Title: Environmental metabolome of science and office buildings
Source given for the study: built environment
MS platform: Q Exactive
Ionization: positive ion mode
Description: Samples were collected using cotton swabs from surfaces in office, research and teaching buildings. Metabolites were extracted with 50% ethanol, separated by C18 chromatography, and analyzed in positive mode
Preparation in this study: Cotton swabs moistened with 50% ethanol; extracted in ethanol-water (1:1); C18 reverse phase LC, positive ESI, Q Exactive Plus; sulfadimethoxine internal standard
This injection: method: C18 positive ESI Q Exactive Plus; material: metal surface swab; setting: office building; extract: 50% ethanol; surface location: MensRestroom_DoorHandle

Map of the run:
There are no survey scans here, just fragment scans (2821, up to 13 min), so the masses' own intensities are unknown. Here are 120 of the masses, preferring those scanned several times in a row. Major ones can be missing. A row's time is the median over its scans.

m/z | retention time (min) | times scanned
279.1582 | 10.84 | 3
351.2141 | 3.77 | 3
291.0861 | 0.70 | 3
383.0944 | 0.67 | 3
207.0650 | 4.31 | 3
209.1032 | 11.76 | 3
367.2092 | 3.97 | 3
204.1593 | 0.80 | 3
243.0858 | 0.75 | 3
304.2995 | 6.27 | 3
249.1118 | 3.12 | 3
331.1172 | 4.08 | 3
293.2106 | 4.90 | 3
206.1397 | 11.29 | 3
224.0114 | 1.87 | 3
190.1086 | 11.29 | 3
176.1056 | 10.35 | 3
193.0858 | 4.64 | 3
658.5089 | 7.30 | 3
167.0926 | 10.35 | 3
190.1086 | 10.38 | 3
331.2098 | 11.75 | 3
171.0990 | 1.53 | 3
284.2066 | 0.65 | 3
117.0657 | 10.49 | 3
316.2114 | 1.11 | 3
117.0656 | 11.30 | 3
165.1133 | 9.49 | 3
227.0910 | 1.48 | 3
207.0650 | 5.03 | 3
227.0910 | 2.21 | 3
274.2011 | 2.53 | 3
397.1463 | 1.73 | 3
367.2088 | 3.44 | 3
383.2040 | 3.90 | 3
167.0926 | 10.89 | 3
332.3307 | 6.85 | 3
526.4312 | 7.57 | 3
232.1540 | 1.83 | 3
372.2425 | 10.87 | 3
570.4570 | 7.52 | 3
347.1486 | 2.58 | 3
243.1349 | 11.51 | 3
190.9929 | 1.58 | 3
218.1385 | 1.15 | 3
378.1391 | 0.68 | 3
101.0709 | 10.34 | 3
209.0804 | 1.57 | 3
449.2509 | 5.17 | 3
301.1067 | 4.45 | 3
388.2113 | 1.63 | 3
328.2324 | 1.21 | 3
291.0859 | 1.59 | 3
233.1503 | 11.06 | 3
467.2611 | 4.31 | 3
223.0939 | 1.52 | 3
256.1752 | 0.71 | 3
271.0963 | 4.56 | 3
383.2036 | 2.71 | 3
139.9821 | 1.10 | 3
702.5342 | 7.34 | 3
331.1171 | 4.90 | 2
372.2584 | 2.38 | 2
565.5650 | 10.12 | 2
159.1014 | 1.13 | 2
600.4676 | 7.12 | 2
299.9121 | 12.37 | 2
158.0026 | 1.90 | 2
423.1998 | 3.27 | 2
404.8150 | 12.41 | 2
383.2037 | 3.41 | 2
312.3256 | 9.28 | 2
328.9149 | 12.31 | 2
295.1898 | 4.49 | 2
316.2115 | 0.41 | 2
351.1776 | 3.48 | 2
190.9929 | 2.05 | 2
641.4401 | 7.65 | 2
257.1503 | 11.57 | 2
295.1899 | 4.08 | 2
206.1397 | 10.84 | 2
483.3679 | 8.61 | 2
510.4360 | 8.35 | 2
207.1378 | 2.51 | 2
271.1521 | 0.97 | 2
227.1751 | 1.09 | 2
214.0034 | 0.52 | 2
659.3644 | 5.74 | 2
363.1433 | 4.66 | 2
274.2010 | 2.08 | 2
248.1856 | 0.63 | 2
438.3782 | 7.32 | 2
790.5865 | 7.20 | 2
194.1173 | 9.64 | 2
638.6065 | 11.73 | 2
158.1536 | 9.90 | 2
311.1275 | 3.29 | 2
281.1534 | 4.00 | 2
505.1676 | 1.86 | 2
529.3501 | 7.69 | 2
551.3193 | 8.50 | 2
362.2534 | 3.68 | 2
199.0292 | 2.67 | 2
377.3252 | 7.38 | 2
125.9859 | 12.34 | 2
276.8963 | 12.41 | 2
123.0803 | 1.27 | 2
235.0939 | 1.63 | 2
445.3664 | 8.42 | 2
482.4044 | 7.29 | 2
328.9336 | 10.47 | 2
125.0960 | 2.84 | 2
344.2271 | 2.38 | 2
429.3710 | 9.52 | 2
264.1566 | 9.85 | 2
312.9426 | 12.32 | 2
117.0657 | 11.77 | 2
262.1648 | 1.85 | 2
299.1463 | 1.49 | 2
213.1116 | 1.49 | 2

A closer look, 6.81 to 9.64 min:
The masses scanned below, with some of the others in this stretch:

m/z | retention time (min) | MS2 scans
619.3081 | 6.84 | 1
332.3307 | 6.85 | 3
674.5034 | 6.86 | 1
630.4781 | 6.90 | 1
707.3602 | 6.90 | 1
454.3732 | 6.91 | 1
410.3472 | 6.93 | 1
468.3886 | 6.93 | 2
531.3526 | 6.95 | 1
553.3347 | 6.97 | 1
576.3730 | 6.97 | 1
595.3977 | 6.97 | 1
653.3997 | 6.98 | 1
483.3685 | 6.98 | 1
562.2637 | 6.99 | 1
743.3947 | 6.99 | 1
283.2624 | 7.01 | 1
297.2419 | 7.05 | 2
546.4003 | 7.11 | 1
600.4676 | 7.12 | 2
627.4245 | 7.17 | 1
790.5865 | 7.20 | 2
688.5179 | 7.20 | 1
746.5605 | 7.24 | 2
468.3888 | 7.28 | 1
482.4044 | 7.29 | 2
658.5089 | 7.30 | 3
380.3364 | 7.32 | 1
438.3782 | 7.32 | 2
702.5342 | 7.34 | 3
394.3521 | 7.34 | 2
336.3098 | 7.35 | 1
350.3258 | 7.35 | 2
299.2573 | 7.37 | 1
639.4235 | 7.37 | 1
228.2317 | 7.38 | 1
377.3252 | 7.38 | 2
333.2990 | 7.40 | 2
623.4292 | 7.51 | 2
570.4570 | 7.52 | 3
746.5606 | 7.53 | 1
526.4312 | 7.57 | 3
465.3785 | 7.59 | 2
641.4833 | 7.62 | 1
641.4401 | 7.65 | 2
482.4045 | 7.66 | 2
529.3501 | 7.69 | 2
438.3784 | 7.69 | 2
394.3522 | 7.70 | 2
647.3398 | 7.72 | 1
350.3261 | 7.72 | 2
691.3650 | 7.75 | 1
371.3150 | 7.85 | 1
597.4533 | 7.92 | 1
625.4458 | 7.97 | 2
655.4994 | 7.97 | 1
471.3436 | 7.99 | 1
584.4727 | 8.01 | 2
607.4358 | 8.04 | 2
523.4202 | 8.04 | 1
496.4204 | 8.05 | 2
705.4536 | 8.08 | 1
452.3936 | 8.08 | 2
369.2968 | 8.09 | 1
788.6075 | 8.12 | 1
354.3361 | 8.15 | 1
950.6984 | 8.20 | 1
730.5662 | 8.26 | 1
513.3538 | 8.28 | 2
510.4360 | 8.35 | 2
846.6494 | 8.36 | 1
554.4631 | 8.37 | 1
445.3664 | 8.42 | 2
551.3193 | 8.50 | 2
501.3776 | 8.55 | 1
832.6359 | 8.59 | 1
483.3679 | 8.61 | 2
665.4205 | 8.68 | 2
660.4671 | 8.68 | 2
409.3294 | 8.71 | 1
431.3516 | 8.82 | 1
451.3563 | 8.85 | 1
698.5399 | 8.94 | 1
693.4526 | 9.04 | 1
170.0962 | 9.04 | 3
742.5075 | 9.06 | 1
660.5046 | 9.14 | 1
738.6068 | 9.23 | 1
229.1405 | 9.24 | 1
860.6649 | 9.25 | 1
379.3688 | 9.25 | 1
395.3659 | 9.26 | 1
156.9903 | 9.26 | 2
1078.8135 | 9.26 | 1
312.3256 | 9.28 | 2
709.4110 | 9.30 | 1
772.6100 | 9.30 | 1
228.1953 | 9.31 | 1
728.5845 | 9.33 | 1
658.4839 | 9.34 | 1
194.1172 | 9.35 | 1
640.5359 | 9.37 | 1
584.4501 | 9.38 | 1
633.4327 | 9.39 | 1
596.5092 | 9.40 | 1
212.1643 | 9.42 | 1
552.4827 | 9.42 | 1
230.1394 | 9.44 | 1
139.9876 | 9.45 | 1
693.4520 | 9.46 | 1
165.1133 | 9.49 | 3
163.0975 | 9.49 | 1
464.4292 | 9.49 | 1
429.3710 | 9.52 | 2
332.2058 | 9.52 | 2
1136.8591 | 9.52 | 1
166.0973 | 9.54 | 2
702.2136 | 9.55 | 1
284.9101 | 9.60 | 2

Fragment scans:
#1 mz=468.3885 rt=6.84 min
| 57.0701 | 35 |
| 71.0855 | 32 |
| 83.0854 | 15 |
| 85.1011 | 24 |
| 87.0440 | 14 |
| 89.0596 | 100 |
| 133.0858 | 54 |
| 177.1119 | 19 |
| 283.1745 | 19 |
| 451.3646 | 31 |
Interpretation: [M+NH4]+ of C24H50O7; a weak lead is Hexaethylene glycol monododecyl ether, CCCCCCCCCCCCOCCOCCOCCOCCOCCOCCO or something close to it. Likely class: Organooxygen compounds.
Fragment ions:
m/z 283.1745 C12H27O7+ (loss of C12H27N)
m/z 87.0440 C4H7O2+
m/z 85.1011 C6H13+
m/z 83.0854 C6H11+
m/z 71.0855 C5H11+
m/z 57.0701 C4H9+

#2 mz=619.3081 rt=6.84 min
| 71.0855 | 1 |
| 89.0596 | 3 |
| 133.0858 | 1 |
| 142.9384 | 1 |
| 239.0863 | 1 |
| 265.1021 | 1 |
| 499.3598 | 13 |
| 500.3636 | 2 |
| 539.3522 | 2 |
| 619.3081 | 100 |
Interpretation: Losses from the precursor: SO3 to 539.3522. Small ions: 133.0858 C6H13O3+, 89.0596 C4H9O2+, 71.0855 C5H11+. Commonly read as 89.0596 (polyethylene glycol unit), though other structures fit.

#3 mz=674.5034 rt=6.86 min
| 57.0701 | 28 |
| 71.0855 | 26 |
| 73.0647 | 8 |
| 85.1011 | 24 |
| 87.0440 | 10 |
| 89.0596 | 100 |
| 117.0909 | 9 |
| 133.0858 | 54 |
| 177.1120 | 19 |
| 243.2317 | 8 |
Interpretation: [M+NH4]+ of C33H68O12; a weak lead is CCCCCCCCCCCOCCOCCOCCOCCOCCOCCOCCOCCOCCOCCOCCO or something close to it. Likely class: Organooxygen compounds.
Fragment ions:
m/z 243.2317 C15H31O2+
m/z 177.1120 C8H17O4+
m/z 133.0858 C6H13O3+
m/z 117.0909 C6H13O2+
m/z 89.0596 C4H9O2+
m/z 87.0440 C4H7O2+
m/z 85.1011 C6H13+
m/z 73.0647 C4H9O+
m/z 71.0855 C5H11+
m/z 57.0701 C4H9+

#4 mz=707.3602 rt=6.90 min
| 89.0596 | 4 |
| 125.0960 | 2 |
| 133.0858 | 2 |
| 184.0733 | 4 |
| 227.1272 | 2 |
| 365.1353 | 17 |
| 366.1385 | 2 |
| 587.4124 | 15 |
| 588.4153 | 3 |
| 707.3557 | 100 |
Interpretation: Small ions: 133.0858 C6H13O3+, 125.0960 C8H13O+, 89.0596 C4H9O2+. Commonly read as 89.0596 (polyethylene glycol unit), though other structures fit.

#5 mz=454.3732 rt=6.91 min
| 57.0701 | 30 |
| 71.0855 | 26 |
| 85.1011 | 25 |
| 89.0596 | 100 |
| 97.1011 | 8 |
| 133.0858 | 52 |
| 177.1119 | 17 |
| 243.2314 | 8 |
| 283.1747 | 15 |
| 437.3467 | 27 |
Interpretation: [M+NH4]+ of C23H48O7; a weak lead is CCCCCCCCCCCOCCOCCOCCOCCOCCOCCO or something close to it.
Fragment ions:
m/z 437.3467 C23H49O7+ (loss of NH3)
m/z 283.1747 C12H27O7+ (loss of C11H25N)
m/z 243.2314 C15H31O2+
m/z 177.1119 C8H17O4+
m/z 133.0858 C6H13O3+
m/z 97.1011 C7H13+
m/z 89.0596 C4H9O2+
m/z 85.1011 C6H13+
m/z 71.0855 C5H11+
m/z 57.0701 C4H9+

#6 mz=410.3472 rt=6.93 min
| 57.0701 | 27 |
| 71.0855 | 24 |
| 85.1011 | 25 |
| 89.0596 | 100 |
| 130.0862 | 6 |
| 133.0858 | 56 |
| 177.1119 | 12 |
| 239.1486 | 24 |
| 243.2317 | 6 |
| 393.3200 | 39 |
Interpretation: [M+NH4]+ of C21H44O6; a weak lead is 2-[2-[2-[2-(2-undecoxyethoxy)ethoxy]ethoxy]ethoxy]ethanol, CCCCCCCCCCCOCCOCCOCCOCCOCCO or something close to it. Likely class: Organooxygen compounds.
Fragment ions:
m/z 393.3200 C21H45O6+ (loss of NH3)
m/z 239.1486 C10H23O6+ (loss of C11H25N)
m/z 85.1011 C6H13+
m/z 71.0855 C5H11+
m/z 57.0701 C4H9+

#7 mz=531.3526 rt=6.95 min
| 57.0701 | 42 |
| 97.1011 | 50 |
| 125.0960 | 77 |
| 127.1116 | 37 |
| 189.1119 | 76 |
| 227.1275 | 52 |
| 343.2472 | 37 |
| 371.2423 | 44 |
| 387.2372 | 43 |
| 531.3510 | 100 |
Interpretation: Best ion formula, uncertain: C28H51O9+.
Fragment ions:
m/z 531.3510 precursor
m/z 387.2372 C20H35O7+ (loss of C8H16O2)
m/z 371.2423 C20H35O6+ (loss of C8H16O3)
m/z 343.2472 C19H35O5+ (loss of C9H16O4)
m/z 227.1275 C12H19O4+
m/z 189.1119 C9H17O4+
m/z 127.1116 C8H15O+
m/z 125.0960 C8H13O+
m/z 97.1011 C7H13+
m/z 57.0701 C4H9+

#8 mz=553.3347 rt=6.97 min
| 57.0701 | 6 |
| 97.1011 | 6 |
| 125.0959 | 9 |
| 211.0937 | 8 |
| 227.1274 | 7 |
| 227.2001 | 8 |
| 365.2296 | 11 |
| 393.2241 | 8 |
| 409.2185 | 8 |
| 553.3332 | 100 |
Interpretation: Best ion formula, uncertain: C28H50NaO9+.
Fragment ions:
m/z 553.3332 precursor
m/z 409.2185 C20H34NaO7+ (loss of C8H16O2)
m/z 393.2241 C20H34NaO6+ (loss of C8H16O3)
m/z 365.2296 C19H34NaO5+ (loss of C9H16O4)
m/z 227.2001 C14H27O2+
m/z 227.1274 C12H19O4+
m/z 211.0937 C9H16NaO4+
m/z 125.0959 C8H13O+
m/z 97.1011 C7H13+
m/z 57.0701 C4H9+

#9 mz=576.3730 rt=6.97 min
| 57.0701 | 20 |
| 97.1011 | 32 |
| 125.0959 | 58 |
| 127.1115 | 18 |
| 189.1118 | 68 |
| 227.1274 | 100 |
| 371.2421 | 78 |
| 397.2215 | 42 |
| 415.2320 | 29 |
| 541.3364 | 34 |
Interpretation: Best ion formula, uncertain: C29H54NO10+.
Fragment ions:
m/z 541.3364 C29H49O9+ (loss of H2O + NH3)
m/z 415.2320 C21H35O8+ (loss of C8H19NO2)
m/z 371.2421 C20H35O6+
m/z 227.1274 C12H19O4+
m/z 189.1118 C9H17O4+
m/z 127.1115 C8H15O+
m/z 125.0959 C8H13O+
m/z 97.1011 C7H13+
m/z 57.0701 C4H9+

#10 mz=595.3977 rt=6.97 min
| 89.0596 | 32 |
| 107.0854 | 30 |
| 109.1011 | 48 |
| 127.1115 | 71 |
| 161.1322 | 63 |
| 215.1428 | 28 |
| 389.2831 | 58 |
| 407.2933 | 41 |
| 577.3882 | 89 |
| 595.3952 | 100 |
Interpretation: Losses from the precursor: H2O to 577.3882. Small ions: 161.1322 C12H17+, 127.1115 C8H15O+, 109.1011 C8H13+, 107.0854 C8H11+, 89.0596 C4H9O2+. Commonly read as 89.0596 (polyethylene glycol unit), though other structures fit.

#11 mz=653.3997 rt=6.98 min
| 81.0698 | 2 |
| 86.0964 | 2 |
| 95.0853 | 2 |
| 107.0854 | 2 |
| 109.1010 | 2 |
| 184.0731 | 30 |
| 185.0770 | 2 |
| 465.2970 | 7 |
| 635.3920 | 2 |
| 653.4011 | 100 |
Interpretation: Small ions: 109.1010 C8H13+, 107.0854 C8H11+, 95.0853 C7H11+, 86.0964 C5H12N+, 81.0698 C6H9+.

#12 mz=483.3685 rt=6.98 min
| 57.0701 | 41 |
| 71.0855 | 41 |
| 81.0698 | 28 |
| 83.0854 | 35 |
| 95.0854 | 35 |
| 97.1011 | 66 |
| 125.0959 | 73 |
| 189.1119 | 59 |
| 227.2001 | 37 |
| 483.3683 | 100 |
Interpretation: Best ion formula, uncertain: C28H51O6+. May be an in-source fragment.
Fragment ions:
m/z 483.3683 precursor
m/z 227.2001 C14H27O2+
m/z 189.1119 C9H17O4+
m/z 125.0959 C8H13O+
m/z 97.1011 C7H13+
m/z 95.0854 C7H11+
m/z 83.0854 C6H11+
m/z 81.0698 C6H9+
m/z 71.0855 C5H11+
m/z 57.0701 C4H9+

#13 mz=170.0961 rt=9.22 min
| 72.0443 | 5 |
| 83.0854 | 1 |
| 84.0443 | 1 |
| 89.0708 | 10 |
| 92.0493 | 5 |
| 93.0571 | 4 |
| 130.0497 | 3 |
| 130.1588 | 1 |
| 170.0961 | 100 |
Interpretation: Composition C12H12N+; not identified further.

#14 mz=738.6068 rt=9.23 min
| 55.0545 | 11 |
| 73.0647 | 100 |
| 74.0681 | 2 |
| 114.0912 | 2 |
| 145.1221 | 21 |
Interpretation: Formula candidates: C40H84NO10+, score 0.24. Small ions: 145.1221 C8H17O2+, 73.0647 C4H9O+, 55.0545 C4H7+.

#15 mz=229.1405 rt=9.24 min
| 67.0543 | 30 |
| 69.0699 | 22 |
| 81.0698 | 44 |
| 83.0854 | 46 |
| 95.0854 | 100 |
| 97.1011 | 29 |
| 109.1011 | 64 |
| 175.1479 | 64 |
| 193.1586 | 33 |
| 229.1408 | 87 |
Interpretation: Unassigned.

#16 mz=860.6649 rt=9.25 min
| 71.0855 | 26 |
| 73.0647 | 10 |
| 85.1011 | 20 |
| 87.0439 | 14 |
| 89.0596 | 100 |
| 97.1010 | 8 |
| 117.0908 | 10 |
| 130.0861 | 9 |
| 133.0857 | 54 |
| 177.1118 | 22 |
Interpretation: [M+NH4]+ of C44H90O14; a weak lead is CCCCCCCCCCCCCCCCCCOCCOCCOCCOCCOCCOCCOCCOCCOCCOCCOCCOCCOCCO or something close to it.
Fragment ions:
m/z 177.1118 C8H17O4+
m/z 133.0857 C6H13O3+
m/z 117.0908 C6H13O2+
m/z 97.1010 C7H13+
m/z 89.0596 C4H9O2+
m/z 87.0439 C4H7O2+
m/z 85.1011 C6H13+
m/z 73.0647 C4H9O+
m/z 71.0855 C5H11+

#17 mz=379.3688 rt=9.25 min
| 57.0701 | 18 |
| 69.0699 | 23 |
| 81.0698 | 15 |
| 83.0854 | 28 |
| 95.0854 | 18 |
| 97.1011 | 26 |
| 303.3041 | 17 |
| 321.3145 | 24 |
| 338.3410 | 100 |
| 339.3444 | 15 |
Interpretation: Formula candidates: C24H47N2O+, score 0.23. Small ions: 97.1011 C7H13+, 95.0854 C7H11+, 83.0854 C6H11+, 81.0698 C6H9+, 69.0699 C5H9+, 57.0701 C4H9+.

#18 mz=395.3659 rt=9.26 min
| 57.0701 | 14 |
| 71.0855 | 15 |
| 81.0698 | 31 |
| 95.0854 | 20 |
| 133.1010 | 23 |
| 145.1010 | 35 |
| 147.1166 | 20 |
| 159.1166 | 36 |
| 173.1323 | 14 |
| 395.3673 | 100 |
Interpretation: Likely formula C29H50O2 ([M+H-2H2O]+, ion C29H47+).
Fragment ions:
m/z 395.3673 precursor
m/z 173.1323 C13H17+
m/z 159.1166 C12H15+
m/z 147.1166 C11H15+
m/z 145.1010 C11H13+
m/z 133.1010 C10H13+
m/z 95.0854 C7H11+
m/z 81.0698 C6H9+
m/z 71.0855 C5H11+
m/z 57.0701 C4H9+

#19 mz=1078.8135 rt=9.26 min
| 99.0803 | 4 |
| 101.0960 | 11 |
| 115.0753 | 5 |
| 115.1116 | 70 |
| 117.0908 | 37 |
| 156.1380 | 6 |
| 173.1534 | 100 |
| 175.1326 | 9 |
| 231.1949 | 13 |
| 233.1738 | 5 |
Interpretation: Small ions: 173.1534 C10H21O2+, 156.1380 C9H18NO+, 117.0908 C6H13O2+, 115.1116 C7H15O+, 101.0960 C6H13O+.

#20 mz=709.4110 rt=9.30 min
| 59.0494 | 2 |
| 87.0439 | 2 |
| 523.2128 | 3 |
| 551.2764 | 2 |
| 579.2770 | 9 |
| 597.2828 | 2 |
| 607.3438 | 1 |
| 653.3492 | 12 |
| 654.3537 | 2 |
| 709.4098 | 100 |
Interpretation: Formula candidates: C33H61N2O14+, score 0.16. Losses from the precursor: C4H8 to 653.3492. Small ions: 87.0439 C4H7O2+, 59.0494 C3H7O+.

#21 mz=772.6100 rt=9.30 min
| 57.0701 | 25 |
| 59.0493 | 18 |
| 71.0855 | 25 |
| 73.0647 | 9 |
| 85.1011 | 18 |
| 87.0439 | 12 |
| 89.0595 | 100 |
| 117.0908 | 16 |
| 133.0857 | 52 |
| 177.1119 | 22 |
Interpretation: [M+NH4]+ of C40H82O12; a weak lead is CCCCCCCCCCCCCCCCCCOCCOCCOCCOCCOCCOCCOCCOCCOCCOCCOCCO or something close to it.
Fragment ions:
m/z 177.1119 C8H17O4+
m/z 133.0857 C6H13O3+
m/z 117.0908 C6H13O2+
m/z 89.0595 C4H9O2+
m/z 87.0439 C4H7O2+
m/z 85.1011 C6H13+
m/z 73.0647 C4H9O+
m/z 71.0855 C5H11+
m/z 59.0493 C3H7O+
m/z 57.0701 C4H9+

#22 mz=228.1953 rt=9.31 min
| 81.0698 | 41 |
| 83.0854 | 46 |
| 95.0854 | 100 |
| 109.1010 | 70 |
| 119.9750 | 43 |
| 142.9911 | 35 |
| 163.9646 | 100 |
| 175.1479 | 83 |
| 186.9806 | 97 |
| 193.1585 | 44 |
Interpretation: Composition C13H26NO2+; not identified further.
Fragment ions:
m/z 193.1585 C13H21O+ (loss of H2O + NH3)
m/z 175.1479 C13H19+ (loss of 2 H2O + NH3)
m/z 109.1010 C8H13+ (loss of C5H13NO2)
m/z 95.0854 C7H11+ (loss of C6H15NO2)
m/z 83.0854 C6H11+ (loss of C7H15NO2)
m/z 81.0698 C6H9+ (loss of C7H17NO2)

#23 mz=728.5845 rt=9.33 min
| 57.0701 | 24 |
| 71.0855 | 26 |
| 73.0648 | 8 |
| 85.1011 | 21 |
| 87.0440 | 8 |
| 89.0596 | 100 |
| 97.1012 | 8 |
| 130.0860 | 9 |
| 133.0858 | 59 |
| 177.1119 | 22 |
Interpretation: [M+NH4]+ of C38H78O11; a weak lead is CCCCCCCCCCCCCCCCCCOCCOCCOCCOCCOCCOCCOCCOCCOCCOCCO or something close to it.
Fragment ions:
m/z 97.1012 C7H13+
m/z 87.0440 C4H7O2+
m/z 85.1011 C6H13+
m/z 73.0648 C4H9O+
m/z 71.0855 C5H11+
m/z 57.0701 C4H9+

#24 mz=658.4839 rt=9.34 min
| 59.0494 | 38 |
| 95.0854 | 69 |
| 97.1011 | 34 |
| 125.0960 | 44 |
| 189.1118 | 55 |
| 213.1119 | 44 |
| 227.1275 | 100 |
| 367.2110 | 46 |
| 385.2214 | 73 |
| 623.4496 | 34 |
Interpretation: Small ions: 125.0960 C8H13O+, 97.1011 C7H13+, 95.0854 C7H11+, 59.0494 C3H7O+.

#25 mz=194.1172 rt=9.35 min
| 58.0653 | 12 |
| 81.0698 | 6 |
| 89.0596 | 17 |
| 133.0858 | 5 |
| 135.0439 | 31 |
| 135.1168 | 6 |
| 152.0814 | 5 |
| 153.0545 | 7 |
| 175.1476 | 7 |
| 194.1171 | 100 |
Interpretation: Likely formula C11H15NO2 ([M+H]+, ion C11H16NO2+).
Fragment ions:
m/z 194.1171 precursor
m/z 135.1168 C10H15+ (loss of CHNO2)
m/z 135.0439 C8H7O2+ (loss of C3H9N)
m/z 81.0698 C6H9+ (loss of C5H7NO2)
m/z 58.0653 C3H8N+ (loss of C8H8O2)
Ranked candidates for C11H15NO2 [M+H]+:
0.10 1,3-Benzodioxolylbutanamine, CCC(N)Cc1ccc2c(c1)OCO2
0.90 other

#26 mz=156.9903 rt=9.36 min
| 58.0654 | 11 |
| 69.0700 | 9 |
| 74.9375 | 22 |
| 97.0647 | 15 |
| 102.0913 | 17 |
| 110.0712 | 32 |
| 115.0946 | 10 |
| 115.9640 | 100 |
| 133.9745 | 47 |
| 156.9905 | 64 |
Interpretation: Reads as inorganic or metal-containing ion. This scan alone may not settle the call.

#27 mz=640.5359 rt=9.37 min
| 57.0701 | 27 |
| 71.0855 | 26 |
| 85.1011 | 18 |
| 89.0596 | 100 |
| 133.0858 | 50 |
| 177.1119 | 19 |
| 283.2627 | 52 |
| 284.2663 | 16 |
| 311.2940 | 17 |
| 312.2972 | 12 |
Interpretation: [M+NH4]+ of C34H70O9; a weak lead is CCCCCCCCCCCCCCCCCCOCCOCCOCCOCCOCCOCCOCCOCCO or something close to it. Likely class: Organooxygen compounds.
Fragment ions:
m/z 311.2940 C20H39O2+
m/z 283.2627 C18H35O2+
m/z 85.1011 C6H13+
m/z 71.0855 C5H11+
m/z 57.0701 C4H9+
Ranked candidates for C34H70O9 [M+NH4]+:
0.37 CCCCCCCCCCCCCCCCCCOCCOCCOCCOCCOCCOCCOCCOCCO
0.63 other

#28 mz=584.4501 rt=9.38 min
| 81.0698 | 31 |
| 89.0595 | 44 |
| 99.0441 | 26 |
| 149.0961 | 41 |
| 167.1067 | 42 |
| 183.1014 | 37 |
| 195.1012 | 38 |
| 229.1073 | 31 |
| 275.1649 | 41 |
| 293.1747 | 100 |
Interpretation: Best ion formula, uncertain: C33H62NO7+.
Fragment ions:
m/z 293.1747 C17H25O4+
m/z 229.1073 C11H17O5+
m/z 195.1012 C11H15O3+
m/z 183.1014 C10H15O3+
m/z 167.1067 C10H15O2+
m/z 149.0961 C10H13O+
m/z 99.0441 C5H7O2+
m/z 81.0698 C6H9+

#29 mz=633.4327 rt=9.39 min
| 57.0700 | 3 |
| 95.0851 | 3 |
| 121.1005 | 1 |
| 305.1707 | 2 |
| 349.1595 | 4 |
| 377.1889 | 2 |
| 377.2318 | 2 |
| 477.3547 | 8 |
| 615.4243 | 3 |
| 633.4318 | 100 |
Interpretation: Best ion formula, uncertain: C35H62NaO8+. Another ion of the same compound would help confirm this.
Fragment ions:
m/z 633.4318 precursor
m/z 615.4243 C35H60NaO7+ (loss of H2O)
m/z 477.3547 C27H50NaO5+ (loss of C8H12O3)
m/z 377.2318 C22H33O5+
m/z 121.1005 C9H13+
m/z 95.0851 C7H11+
m/z 57.0700 C4H9+

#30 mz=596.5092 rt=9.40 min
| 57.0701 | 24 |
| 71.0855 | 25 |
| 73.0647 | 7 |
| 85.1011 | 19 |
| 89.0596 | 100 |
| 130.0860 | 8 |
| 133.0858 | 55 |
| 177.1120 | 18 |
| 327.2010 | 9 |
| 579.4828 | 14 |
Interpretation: [M+NH4]+ of C32H66O8; a weak lead is CCCCCCCCCCCCCCCCCCOCCOCCOCCOCCOCCOCCOCCO or something close to it. Likely class: Organooxygen compounds.
Fragment ions:
m/z 579.4828 C32H67O8+ (loss of NH3)
m/z 327.2010 C14H31O8+
m/z 85.1011 C6H13+
m/z 73.0647 C4H9O+
m/z 71.0855 C5H11+
m/z 57.0701 C4H9+

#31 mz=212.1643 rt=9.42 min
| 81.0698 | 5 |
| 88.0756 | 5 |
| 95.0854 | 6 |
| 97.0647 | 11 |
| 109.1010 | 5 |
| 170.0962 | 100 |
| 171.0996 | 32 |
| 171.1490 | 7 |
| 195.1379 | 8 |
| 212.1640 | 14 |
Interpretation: Best ion formula, uncertain: C12H22NO2+. Some main peaks are unassigned, so the spectrum may be mixed.

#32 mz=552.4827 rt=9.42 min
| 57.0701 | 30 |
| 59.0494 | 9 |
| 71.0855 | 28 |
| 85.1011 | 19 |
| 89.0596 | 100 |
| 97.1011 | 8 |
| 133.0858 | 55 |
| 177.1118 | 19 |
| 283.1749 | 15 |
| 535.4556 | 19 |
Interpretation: [M+NH4]+ of C30H62O7; a weak lead is CCCCCCCCCCCCCCCCCCOCCOCCOCCOCCOCCOCCO or something close to it.
Fragment ions:
m/z 535.4556 C30H63O7+ (loss of NH3)
m/z 283.1749 C12H27O7+
m/z 97.1011 C7H13+
m/z 85.1011 C6H13+
m/z 71.0855 C5H11+
m/z 59.0494 C3H7O+
m/z 57.0701 C4H9+

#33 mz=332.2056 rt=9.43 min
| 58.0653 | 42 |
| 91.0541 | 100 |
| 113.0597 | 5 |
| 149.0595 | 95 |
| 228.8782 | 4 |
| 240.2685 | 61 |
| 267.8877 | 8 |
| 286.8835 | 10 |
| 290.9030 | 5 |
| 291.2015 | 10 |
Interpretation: Small ions: 113.0597 C6H9O2+, 91.0541 C7H7+, 58.0653 C3H8N+. Commonly read as 91.0541 (benzyl or tropylium), though other structures fit.

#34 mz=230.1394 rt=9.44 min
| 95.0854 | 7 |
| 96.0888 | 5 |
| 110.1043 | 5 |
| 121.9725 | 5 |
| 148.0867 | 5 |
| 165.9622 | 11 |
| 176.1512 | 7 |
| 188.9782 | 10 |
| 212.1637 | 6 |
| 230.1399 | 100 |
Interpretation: Composition C12H16N5+; not identified further. This scan alone may not settle the call.

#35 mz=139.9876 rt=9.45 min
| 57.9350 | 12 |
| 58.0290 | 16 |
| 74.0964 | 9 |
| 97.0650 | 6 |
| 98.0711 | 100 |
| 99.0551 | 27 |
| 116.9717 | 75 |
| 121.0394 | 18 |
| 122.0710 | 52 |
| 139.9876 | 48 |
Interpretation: Unknown.

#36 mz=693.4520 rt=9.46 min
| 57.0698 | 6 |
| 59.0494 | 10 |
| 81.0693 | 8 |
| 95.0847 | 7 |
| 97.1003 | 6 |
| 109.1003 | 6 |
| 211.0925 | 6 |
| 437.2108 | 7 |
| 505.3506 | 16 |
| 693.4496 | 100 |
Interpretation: Small ions: 81.0693 C6H9+, 59.0494 C3H7O+, 57.0698 C4H9+.

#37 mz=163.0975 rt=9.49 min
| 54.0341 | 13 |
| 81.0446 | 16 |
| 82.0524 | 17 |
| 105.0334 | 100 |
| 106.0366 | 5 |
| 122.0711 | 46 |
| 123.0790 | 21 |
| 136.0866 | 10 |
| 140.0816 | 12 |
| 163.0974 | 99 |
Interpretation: Composition C8H11N4+; not identified further.

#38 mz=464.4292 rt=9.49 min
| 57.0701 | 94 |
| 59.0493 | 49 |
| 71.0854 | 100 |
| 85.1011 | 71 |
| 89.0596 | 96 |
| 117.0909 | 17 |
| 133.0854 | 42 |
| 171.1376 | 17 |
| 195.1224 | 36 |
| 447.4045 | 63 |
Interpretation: [M+NH4]+ of C26H54O5; a weak lead is 2-[2-[2-(2-octadecoxyethoxy)ethoxy]ethoxy]ethanol, CCCCCCCCCCCCCCCCCCOCCOCCOCCOCCO or something close to it. Likely class: Organooxygen compounds.
Fragment ions:
m/z 447.4045 C26H55O5+ (loss of NH3)
m/z 195.1224 C8H19O5+
m/z 171.1376 C10H19O2+
m/z 117.0909 C6H13O2+
m/z 85.1011 C6H13+
m/z 71.0854 C5H11+
m/z 59.0493 C3H7O+
m/z 57.0701 C4H9+
Ranked candidates for C26H54O5 [M+NH4]+:
0.42 2-[2-[2-(2-octadecoxyethoxy)ethoxy]ethoxy]ethanol, CCCCCCCCCCCCCCCCCCOCCOCCOCCOCCO
0.58 other

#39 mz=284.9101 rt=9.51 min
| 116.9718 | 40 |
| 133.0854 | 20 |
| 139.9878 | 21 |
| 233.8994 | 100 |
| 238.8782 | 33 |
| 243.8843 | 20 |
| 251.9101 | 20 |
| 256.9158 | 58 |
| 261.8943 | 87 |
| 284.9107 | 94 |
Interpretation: Reads as inorganic or metal-containing ion.

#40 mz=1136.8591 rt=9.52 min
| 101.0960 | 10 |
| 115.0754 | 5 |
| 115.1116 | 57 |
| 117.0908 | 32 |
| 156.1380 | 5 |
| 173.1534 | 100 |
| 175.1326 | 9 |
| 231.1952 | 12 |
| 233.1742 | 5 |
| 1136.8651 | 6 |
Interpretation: Small ions: 173.1534 C10H21O2+, 117.0908 C6H13O2+, 115.1116 C7H15O+, 115.0754 C6H11O2+, 101.0960 C6H13O+.

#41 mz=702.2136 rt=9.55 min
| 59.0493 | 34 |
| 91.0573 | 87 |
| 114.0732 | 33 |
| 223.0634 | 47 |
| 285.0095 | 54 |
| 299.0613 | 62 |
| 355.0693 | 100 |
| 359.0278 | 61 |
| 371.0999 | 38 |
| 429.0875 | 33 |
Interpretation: Reads as siloxane background ion.

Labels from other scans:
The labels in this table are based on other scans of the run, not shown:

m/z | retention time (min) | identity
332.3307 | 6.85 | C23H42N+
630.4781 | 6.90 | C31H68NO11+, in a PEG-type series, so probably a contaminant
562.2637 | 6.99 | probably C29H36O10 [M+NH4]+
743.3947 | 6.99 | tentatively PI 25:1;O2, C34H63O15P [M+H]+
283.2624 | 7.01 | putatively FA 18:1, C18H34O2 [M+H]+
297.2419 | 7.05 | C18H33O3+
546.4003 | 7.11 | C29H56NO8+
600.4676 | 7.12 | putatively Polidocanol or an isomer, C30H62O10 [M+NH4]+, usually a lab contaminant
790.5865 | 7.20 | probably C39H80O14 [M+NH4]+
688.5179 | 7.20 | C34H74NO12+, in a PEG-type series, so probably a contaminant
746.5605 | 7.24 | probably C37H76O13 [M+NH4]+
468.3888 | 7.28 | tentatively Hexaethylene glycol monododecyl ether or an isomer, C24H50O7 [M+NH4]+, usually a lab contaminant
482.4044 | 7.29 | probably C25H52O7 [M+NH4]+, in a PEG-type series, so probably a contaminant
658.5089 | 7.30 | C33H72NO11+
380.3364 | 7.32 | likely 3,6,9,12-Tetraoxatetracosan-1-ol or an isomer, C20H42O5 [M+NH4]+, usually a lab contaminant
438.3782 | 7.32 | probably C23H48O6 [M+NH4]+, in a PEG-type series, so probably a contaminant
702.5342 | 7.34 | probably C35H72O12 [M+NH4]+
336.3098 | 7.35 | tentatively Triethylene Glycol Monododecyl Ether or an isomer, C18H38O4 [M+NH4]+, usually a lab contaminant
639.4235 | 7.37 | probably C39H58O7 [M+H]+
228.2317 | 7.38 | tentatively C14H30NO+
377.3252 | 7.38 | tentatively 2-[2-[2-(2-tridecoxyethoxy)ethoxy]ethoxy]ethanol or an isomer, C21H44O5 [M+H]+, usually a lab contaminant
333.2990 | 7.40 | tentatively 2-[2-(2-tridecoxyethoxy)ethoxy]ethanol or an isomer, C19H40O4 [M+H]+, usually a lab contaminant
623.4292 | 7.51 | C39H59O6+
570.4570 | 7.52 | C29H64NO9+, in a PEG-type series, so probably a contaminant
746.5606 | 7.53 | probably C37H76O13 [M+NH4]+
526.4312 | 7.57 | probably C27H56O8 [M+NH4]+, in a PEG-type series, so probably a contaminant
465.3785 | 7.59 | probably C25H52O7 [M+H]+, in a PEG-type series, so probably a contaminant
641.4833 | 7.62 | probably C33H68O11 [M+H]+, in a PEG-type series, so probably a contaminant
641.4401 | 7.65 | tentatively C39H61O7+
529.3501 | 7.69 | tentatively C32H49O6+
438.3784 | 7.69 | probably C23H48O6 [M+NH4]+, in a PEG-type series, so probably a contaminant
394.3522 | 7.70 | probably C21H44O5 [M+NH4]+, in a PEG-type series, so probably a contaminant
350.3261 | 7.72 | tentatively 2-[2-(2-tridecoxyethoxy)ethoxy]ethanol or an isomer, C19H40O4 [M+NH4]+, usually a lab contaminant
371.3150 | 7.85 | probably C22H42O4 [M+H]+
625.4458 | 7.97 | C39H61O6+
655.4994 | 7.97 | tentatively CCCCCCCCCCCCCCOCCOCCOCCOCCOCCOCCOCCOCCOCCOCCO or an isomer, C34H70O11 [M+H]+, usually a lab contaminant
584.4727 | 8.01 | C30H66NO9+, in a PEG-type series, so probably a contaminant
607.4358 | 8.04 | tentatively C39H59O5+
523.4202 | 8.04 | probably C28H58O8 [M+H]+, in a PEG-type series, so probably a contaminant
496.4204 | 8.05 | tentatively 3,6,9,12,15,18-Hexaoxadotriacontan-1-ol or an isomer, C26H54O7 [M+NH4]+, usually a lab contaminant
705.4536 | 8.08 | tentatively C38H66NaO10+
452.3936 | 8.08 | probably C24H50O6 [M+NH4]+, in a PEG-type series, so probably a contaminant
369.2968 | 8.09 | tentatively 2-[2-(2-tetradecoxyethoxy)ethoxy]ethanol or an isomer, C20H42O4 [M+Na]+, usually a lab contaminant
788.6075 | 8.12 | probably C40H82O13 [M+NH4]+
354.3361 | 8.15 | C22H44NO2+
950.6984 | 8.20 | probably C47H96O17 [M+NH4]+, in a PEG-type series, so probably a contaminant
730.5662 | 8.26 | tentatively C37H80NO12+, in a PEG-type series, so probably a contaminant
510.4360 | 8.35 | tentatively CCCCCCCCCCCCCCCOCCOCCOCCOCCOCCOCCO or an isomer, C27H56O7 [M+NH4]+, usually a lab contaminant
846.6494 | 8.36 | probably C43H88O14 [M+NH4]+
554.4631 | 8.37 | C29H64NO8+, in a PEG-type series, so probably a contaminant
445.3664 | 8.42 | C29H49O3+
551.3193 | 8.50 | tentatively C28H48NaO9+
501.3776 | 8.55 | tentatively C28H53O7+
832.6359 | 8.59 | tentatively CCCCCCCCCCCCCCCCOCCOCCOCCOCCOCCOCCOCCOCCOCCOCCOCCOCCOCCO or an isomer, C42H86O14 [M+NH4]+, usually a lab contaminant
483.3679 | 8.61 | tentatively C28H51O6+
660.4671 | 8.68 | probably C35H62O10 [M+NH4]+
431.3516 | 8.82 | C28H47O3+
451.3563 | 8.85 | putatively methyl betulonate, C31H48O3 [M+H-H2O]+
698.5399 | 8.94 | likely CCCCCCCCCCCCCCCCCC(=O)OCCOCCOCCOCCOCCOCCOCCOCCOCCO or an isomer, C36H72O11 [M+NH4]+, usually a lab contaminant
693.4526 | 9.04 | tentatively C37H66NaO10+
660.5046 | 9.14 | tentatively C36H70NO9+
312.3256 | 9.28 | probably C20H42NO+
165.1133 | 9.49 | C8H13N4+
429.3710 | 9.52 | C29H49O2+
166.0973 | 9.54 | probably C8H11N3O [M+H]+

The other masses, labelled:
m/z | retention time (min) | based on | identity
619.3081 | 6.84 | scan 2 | unlabelled
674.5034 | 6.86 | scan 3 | tentatively CCCCCCCCCCCOCCOCCOCCOCCOCCOCCOCCOCCOCCOCCOCCO or an isomer, C33H68O12 [M+NH4]+, usually a lab contaminant
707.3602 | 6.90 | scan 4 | unlabelled
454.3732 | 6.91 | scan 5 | tentatively CCCCCCCCCCCOCCOCCOCCOCCOCCOCCO or an isomer, C23H48O7 [M+NH4]+, usually a lab contaminant
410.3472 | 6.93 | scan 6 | tentatively 2-[2-[2-[2-(2-undecoxyethoxy)ethoxy]ethoxy]ethoxy]ethanol or an isomer, C21H44O6 [M+NH4]+, usually a lab contaminant
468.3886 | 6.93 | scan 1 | tentatively Hexaethylene glycol monododecyl ether or an isomer, C24H50O7 [M+NH4]+, usually a lab contaminant
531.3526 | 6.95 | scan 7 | tentatively C28H51O9+
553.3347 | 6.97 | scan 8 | tentatively C28H50NaO9+
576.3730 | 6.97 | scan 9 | tentatively C29H54NO10+
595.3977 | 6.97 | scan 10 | unlabelled
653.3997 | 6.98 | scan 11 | unlabelled
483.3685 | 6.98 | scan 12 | tentatively C28H51O6+
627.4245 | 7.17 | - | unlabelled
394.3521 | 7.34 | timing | probably [M+NH4]+ of the molecule that gives 377.3252 (C21H44O5), usually a lab contaminant
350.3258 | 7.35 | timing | probably [M+NH4]+ of the molecule that gives 333.2990 (tentatively 2-[2-(2-tridecoxyethoxy)ethoxy]ethanol or an isomer), usually a lab contaminant
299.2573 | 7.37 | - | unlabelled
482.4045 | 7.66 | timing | probably [M+NH4]+ of the molecule that gives 465.3785 (C25H52O7), in a PEG-type series, so probably a contaminant
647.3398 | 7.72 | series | likely a PEG-type polymer or detergent, in a series 44.026 Da apart in neutral mass
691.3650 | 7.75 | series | likely a PEG-type polymer or detergent, in a series 44.026 Da apart in neutral mass
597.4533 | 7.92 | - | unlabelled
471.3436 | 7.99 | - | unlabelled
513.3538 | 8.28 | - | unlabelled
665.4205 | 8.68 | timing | probably [M+Na]+ of the molecule that gives 660.4671 (C35H62O10)
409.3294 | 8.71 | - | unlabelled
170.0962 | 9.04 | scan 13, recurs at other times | probably C12H12N+ (perhaps background, or a peak's tail)
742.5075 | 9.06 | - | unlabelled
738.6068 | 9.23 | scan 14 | unlabelled
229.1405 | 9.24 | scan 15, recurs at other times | unlabelled (perhaps background, or a peak's tail)
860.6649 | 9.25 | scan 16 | tentatively CCCCCCCCCCCCCCCCCCOCCOCCOCCOCCOCCOCCOCCOCCOCCOCCOCCOCCOCCO or an isomer, C44H90O14 [M+NH4]+, usually a lab contaminant
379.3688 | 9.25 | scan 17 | unlabelled
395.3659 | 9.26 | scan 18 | probably C29H50O2 [M+H-2H2O]+
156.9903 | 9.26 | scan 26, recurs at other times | probably an inorganic or metal-containing ion (perhaps background, or a peak's tail)
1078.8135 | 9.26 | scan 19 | unlabelled
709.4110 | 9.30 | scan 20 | unlabelled
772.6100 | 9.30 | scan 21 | tentatively CCCCCCCCCCCCCCCCCCOCCOCCOCCOCCOCCOCCOCCOCCOCCOCCOCCO or an isomer, C40H82O12 [M+NH4]+, usually a lab contaminant
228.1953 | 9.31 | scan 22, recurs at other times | C13H26NO2+ (perhaps background, or a peak's tail)
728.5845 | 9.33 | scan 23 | tentatively CCCCCCCCCCCCCCCCCCOCCOCCOCCOCCOCCOCCOCCOCCOCCOCCO or an isomer, C38H78O11 [M+NH4]+, usually a lab contaminant
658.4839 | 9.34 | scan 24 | unlabelled
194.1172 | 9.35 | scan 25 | probably C11H15NO2 [M+H]+
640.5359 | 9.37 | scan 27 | tentatively CCCCCCCCCCCCCCCCCCOCCOCCOCCOCCOCCOCCOCCOCCO or an isomer, C34H70O9 [M+NH4]+, usually a lab contaminant
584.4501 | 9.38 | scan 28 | tentatively C33H62NO7+
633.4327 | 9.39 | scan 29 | tentatively C35H62NaO8+
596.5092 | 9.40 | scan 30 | tentatively CCCCCCCCCCCCCCCCCCOCCOCCOCCOCCOCCOCCOCCO or an isomer, C32H66O8 [M+NH4]+, usually a lab contaminant
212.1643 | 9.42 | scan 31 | tentatively C12H22NO2+ (the spectrum may be mixed)
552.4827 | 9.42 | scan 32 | tentatively CCCCCCCCCCCCCCCCCCOCCOCCOCCOCCOCCOCCO or an isomer, C30H62O7 [M+NH4]+, usually a lab contaminant
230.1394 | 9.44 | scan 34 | probably C12H16N5+
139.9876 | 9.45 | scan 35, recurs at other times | unlabelled (perhaps background, or a peak's tail)
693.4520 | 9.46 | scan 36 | unlabelled
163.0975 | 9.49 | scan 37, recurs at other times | probably C8H11N4+ (perhaps background, or a peak's tail)
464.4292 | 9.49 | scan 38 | tentatively 2-[2-[2-(2-octadecoxyethoxy)ethoxy]ethoxy]ethanol or an isomer, C26H54O5 [M+NH4]+, usually a lab contaminant
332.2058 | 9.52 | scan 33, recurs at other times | unlabelled (perhaps background, or a peak's tail)
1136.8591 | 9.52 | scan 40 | unlabelled
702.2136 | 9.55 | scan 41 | probably a siloxane background ion
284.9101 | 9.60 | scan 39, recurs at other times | probably an inorganic or metal-containing ion (perhaps background, or a peak's tail)

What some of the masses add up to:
- At 7.38 min, 2 masses probably come from one molecule, tentatively 2-[2-[2-(2-tridecoxyethoxy)ethoxy]ethoxy]ethanol or an isomer (C21H44O5), usually a lab contaminant: 377.3252 [M+H]+ and 394.3521 [M+NH4]+.
- At 7.40 min, 2 masses probably come from one molecule, tentatively 2-[2-(2-tridecoxyethoxy)ethoxy]ethanol or an isomer (C19H40O4), usually a lab contaminant: 333.2990 [M+H]+ and 350.3258 [M+NH4]+.
- At 7.59 min, 2 masses probably come from one molecule, C25H52O7, in a PEG-type series, so probably a contaminant: 465.3785 [M+H]+ and 482.4045 [M+NH4]+.
- At 8.68 min, 2 masses probably come from one molecule, C35H62O10: 660.4671 [M+NH4]+ and 665.4205 [M+Na]+.